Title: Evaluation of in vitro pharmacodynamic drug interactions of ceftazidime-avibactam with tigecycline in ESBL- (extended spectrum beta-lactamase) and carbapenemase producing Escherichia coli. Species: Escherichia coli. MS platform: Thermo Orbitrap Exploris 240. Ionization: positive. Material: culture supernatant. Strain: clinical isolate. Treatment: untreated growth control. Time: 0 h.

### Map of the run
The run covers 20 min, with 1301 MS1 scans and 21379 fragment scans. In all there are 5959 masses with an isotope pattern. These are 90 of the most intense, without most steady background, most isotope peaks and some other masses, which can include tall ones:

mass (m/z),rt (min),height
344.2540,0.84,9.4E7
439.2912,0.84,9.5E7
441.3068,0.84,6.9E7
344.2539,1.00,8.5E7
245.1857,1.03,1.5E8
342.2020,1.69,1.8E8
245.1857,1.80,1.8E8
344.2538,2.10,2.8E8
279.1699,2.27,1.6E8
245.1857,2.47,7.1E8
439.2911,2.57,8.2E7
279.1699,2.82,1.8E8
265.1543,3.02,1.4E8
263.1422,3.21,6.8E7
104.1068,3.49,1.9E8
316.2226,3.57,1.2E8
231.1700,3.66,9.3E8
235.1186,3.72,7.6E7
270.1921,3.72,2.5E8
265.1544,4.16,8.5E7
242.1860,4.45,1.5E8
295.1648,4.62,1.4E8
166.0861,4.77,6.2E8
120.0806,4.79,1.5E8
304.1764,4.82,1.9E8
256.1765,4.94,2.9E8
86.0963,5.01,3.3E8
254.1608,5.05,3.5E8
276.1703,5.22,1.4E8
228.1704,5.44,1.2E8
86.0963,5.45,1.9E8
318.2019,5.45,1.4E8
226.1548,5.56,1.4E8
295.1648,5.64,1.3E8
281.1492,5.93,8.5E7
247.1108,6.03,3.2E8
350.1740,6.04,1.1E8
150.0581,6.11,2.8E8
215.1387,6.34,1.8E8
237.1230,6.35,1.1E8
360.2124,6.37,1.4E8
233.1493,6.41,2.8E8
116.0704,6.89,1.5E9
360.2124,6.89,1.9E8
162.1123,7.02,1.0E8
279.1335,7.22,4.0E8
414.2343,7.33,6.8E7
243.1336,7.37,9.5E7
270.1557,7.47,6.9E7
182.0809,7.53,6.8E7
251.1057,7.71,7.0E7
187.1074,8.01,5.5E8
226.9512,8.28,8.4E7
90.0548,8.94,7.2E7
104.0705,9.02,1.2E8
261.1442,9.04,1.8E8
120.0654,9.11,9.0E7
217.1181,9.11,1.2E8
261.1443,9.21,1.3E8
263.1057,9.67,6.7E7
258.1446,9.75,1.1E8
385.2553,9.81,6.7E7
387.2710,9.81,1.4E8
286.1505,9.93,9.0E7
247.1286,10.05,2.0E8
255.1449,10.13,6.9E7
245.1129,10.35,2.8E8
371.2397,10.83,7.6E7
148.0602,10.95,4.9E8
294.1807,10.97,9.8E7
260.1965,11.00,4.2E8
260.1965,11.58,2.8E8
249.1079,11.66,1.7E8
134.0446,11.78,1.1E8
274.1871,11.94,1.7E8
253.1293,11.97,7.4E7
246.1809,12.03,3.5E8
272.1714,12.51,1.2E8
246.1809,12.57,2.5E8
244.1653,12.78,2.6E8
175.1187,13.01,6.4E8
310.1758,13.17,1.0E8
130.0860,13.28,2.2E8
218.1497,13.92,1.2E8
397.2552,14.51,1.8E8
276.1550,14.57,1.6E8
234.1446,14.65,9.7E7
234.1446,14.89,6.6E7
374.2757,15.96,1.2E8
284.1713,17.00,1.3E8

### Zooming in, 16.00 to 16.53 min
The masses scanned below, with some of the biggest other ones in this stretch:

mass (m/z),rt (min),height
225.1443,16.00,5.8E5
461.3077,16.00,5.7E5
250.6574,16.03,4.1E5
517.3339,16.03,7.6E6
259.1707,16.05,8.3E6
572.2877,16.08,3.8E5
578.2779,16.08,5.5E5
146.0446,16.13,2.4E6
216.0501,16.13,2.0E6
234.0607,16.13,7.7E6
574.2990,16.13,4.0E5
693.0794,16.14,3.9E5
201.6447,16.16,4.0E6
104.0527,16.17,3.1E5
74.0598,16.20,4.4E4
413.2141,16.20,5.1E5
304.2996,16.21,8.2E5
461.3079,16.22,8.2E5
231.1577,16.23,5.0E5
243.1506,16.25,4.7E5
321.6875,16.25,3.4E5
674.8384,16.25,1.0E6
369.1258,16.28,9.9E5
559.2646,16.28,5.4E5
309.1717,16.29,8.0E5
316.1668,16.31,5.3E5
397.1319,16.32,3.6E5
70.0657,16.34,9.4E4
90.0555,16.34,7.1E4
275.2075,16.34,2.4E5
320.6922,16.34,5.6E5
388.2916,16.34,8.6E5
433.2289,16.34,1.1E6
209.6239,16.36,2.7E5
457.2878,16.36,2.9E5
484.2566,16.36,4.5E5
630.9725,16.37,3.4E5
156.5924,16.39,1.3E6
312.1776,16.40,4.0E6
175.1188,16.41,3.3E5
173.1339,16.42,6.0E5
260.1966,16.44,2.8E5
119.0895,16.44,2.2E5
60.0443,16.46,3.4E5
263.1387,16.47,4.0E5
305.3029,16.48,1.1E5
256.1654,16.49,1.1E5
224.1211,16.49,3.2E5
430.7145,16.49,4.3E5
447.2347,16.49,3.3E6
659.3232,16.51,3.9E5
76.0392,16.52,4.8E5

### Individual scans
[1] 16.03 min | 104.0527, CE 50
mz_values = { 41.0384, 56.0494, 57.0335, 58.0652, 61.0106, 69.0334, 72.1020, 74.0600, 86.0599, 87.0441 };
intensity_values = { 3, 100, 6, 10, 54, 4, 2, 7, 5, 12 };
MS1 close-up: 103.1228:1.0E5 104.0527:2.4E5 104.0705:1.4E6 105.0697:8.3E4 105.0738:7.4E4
Composition C4H10NS+; not identified further. Possibly formed in the source.
Fragment ions: 56.0494 C3H6N+ (CH4S lost) | 58.0652 C3H8N+ (CH2S lost) | 61.0106 C2H5S+ (C2H5N lost)

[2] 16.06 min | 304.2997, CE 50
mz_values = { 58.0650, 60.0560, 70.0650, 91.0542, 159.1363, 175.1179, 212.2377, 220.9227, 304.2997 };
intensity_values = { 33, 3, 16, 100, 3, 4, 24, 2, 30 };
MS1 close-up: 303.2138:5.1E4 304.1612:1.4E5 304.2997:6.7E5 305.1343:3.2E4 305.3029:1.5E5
Composition C21H38N+; not identified further. Likely class: Benzene and substituted derivatives.
Fragment ions: 58.0650 C3H8N+ | 70.0650 C4H8N+ | 91.0542 C7H7+ | 212.2377 C14H30N+ (C7H8 lost) | 304.2997 C21H38N+ precursor

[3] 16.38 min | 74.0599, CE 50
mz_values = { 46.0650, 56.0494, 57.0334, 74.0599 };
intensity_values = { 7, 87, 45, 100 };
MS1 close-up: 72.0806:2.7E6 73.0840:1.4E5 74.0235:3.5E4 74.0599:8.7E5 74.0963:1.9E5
Likely formula C3H7NO ([M+H]+, ion C3H8NO+).
Fragment ions: 46.0650 C2H8N+ (CO lost) | 56.0494 C3H6N+ (H2O lost) | 57.0334 C3H5O+ (NH3 lost) | 74.0599 C3H8NO+ precursor
Ranked candidates for C3H7NO [M+H]+: Aminoacetone, CC(=O)CN: 0.39 | Propanamide, CCC(N)=O: 0.09 | 2-aminoprop-2-en-1-ol, C=C(N)CO: 0.03 | other: 0.49

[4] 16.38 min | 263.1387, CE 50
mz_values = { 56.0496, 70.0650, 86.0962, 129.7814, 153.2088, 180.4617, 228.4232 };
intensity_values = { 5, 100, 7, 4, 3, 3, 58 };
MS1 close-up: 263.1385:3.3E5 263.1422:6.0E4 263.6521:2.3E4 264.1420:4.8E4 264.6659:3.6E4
Best ion formula, uncertain: C14H19N2O3+.
Fragment ions: 56.0496 C3H6N+ | 70.0650 C4H8N+ | 86.0962 C5H12N+

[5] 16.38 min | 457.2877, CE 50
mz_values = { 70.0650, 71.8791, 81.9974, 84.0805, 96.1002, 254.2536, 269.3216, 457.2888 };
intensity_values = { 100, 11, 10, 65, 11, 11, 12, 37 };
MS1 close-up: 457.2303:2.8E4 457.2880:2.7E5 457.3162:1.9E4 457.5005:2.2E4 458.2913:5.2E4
Small ions: 84.0805 C5H10N+, 70.0650 C4H8N+. Tentative formulas, best first: C27H41N2O2S+ 0.35.

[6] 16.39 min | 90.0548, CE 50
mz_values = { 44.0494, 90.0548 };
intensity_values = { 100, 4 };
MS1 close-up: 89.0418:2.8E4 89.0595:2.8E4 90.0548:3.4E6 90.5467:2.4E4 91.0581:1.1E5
[M+H]+ of C3H7NO2; best candidate, uncertain: Alanine, CC(N)C(=O)O. Likely class: Carboxylic acids and derivatives.
Fragment ions: 44.0494 C2H6N+ (CH2O2 lost) | 90.0548 C3H8NO2+ precursor
Ranked candidates for C3H7NO2 [M+H]+: Alanine, CC(N)C(=O)O: 0.51 | Sarcosine, CNCC(=O)O: 0.13 | other: 0.36

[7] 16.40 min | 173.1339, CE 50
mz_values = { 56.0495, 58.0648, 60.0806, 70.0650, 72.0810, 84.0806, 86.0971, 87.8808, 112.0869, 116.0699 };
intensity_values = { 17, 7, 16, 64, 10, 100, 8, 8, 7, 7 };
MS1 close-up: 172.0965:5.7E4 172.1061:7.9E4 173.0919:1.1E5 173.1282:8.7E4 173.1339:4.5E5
Unassigned.

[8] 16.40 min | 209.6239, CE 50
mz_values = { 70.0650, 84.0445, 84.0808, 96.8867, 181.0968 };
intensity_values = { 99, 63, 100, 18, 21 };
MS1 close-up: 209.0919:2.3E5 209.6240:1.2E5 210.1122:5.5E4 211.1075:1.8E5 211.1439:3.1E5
Unknown.

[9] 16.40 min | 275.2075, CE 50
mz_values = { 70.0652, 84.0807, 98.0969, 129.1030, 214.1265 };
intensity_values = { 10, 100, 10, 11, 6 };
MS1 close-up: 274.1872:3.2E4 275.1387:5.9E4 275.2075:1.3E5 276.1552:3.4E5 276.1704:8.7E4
Likely formula C12H26N4O3 ([M+H]+, ion C12H27N4O3+). Likely class: Carboxylic acids and derivatives.
Fragment ions: 70.0652 C4H8N+ | 84.0807 C5H10N+ | 98.0969 C6H12N+ | 129.1030 C6H13N2O+

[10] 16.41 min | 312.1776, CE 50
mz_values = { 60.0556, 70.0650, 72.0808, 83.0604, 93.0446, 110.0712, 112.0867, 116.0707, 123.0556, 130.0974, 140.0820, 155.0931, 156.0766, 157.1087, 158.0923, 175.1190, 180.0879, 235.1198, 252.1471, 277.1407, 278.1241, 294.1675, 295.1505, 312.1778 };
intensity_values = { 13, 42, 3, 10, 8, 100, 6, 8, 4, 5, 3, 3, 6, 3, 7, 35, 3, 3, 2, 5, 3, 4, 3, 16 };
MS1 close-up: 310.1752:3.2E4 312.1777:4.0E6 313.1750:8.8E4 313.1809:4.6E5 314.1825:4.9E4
[M+H]+ of C12H21N7O3; a weak lead is arginylhistidine, N=C(N)NCCCC(N)C(=O)NC(Cc1cnc[nH]1)C(=O)O or something close to it. Likely class: Carboxylic acids and derivatives.
Fragment ions: 70.0650 C4H8N+ | 83.0604 C4H7N2+ | 93.0446 C5H5N2+ | 110.0712 C5H8N3+ | 112.0867 C5H10N3+ | 116.0707 C5H10NO2+ | 130.0974 C5H12N3O+ | 156.0766 C6H10N3O2+ | 158.0923 C6H12N3O2+ | 175.1190 C6H15N4O2+ | 277.1407 C12H17N6O2+ (H2O + NH3 lost) | 294.1675 C12H20N7O2+ (H2O lost) | 312.1778 C12H22N7O3+ precursor
Ranked candidates for C12H21N7O3 [M+H]+: arginylhistidine, N=C(N)NCCCC(N)C(=O)NC(Cc1cnc[nH]1)C(=O)O: 0.32 | histidylarginine, NC(N)=NCCCC(NC(=O)C(N)Cc1cnc[nH]1)C(=O)O: 0.05 | other: 0.63

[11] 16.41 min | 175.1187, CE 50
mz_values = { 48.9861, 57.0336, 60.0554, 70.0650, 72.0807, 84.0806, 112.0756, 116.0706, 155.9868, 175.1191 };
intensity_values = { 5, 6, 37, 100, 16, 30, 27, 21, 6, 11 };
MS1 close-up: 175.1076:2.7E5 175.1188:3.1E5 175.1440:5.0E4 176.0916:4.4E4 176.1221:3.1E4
Likely Arginine, NC(N)=NCCCC(N)C(=O)O (C6H14N4O2, [M+H]+). Likely class: Carboxylic acids and derivatives. The spectrum may be mixed.
Fragment ions: 57.0336 C3H5O+ | 70.0650 C4H8N+ | 72.0807 C4H10N+ | 84.0806 C5H10N+ (CH5N3O2 lost) | 116.0706 C5H10NO2+ (piece *CCCC(N)C(=O)O) | 175.1191 C6H15N4O2+ precursor
Ranked candidates for C6H14N4O2 [M+H]+: Arginine, NC(N)=NCCCC(N)C(=O)O: 0.79 | other: 0.21

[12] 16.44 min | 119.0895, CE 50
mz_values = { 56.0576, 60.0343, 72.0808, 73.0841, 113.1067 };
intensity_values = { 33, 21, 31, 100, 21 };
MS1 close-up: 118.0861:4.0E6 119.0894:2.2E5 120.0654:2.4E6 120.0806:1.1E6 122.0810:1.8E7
Neutral losses: CH2O2 to 73.0841.

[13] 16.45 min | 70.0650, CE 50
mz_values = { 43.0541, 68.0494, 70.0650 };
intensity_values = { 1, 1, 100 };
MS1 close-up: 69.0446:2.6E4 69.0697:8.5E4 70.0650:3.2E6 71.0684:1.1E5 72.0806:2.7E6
Composition C4H8N+; not identified further.

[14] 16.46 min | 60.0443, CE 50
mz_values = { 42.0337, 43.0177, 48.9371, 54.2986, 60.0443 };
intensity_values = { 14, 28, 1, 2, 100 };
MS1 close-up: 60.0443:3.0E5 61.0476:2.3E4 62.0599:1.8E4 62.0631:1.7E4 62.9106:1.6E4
Composition C2H6NO+; not identified further.
Fragment ions: 42.0337 C2H4N+ (H2O lost) | 43.0177 C2H3O+ (NH3 lost) | 60.0443 C2H6NO+ precursor
Ranked candidates for C2H5NO [M+H]+: N-Methylformamide, CNC=O: 0.05 | Aminoacetaldehyde, NCC=O: 0.04 | Acetamide, CC(N)=O: 0.04 | other: 0.87

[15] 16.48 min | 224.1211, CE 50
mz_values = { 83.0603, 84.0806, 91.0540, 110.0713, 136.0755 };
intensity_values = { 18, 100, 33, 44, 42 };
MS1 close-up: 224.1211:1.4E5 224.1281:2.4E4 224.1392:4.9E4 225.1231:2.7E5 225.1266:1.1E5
Small ions: 110.0713 C5H8N3+, 91.0540 C7H7+, 84.0806 C5H10N+, 83.0603 C4H7N2+.

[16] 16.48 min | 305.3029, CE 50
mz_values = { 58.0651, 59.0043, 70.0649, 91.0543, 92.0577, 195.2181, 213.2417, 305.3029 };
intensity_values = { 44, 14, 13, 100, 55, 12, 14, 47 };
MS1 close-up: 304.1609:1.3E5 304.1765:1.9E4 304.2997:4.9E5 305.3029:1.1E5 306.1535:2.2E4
Composition C21H38N+; not identified further. Likely class: Benzene and substituted derivatives. What was isolated is the M+1 isotope of that ion.

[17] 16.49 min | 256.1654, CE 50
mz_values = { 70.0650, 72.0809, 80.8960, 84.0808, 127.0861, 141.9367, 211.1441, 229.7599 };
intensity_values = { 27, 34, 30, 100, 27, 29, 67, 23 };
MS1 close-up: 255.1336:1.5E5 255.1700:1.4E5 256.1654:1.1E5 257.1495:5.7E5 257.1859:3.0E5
Best ion formula, uncertain: C12H22N3O3+. This scan alone may not settle the call.
Fragment ions: 70.0650 C4H8N+ | 72.0809 C4H10N+ | 84.0808 C5H10N+ | 127.0861 C6H11N2O+ | 211.1441 C11H19N2O2+ (CH3NO lost)

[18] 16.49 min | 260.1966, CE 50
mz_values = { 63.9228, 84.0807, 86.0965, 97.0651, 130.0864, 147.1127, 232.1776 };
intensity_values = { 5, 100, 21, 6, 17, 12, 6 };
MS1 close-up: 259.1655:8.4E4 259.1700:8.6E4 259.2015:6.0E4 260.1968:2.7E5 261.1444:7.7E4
[M+H]+ of C12H25N3O3; a weak lead is H-Lys-Leu-OH, CC(C)CC(NC(=O)C(N)CCCCN)C(=O)O or something close to it. Likely class: Carboxylic acids and derivatives.
Fragment ions: 84.0807 C5H10N+ | 86.0965 C5H12N+ | 97.0651 C6H9O+ | 130.0864 C6H12NO2+ | 147.1127 C6H15N2O2+

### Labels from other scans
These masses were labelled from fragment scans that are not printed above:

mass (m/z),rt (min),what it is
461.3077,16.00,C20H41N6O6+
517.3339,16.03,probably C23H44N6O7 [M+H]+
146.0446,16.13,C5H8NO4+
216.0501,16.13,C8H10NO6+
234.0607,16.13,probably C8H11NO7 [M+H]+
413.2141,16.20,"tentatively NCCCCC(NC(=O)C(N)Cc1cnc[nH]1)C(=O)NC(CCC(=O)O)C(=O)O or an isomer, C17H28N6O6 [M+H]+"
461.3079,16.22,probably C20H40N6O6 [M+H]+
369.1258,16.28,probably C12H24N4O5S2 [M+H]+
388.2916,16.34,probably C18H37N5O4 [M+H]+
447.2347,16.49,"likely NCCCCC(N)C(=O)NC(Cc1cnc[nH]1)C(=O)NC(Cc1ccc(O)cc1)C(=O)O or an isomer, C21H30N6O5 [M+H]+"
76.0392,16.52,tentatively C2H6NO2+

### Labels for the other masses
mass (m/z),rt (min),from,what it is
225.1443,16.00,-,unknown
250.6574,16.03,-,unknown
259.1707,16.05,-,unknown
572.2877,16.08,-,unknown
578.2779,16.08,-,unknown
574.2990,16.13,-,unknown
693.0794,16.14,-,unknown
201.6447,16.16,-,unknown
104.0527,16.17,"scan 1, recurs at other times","C4H10NS+ (perhaps background, or a peak's tail)"
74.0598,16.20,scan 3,probably C3H7NO [M+H]+
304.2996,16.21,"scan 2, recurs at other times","C21H38N+ (perhaps background, or a peak's tail)"
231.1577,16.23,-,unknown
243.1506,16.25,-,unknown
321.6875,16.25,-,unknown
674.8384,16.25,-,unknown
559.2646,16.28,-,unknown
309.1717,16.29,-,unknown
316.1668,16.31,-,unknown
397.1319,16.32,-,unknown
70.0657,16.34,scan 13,probably C4H8N+
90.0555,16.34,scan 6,"tentatively Alanine, C3H7NO2 [M+H]+"
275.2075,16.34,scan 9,probably C12H26N4O3 [M+H]+
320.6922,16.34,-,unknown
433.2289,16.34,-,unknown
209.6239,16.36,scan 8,unknown
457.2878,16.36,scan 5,unknown
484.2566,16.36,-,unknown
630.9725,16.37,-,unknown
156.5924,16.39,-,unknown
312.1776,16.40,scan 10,"tentatively arginylhistidine or an isomer, C12H21N7O3 [M+H]+"
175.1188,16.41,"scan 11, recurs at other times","likely Arginine, C6H14N4O2 [M+H]+ (the spectrum may be mixed) (perhaps background, or a peak's tail)"
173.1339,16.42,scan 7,unknown
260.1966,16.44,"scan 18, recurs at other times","tentatively H-Lys-Leu-OH or an isomer, C12H25N3O3 [M+H]+ (perhaps background, or a peak's tail)"
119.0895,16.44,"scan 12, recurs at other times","unknown (perhaps background, or a peak's tail)"
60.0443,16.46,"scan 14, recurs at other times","C2H6NO+ (perhaps background, or a peak's tail)"
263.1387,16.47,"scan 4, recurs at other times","tentatively C14H19N2O3+ (perhaps background, or a peak's tail)"
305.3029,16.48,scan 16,perhaps an isotope peak of C21H38N+
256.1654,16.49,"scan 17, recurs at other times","tentatively C12H22N3O3+ (perhaps background, or a peak's tail)"
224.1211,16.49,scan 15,unknown
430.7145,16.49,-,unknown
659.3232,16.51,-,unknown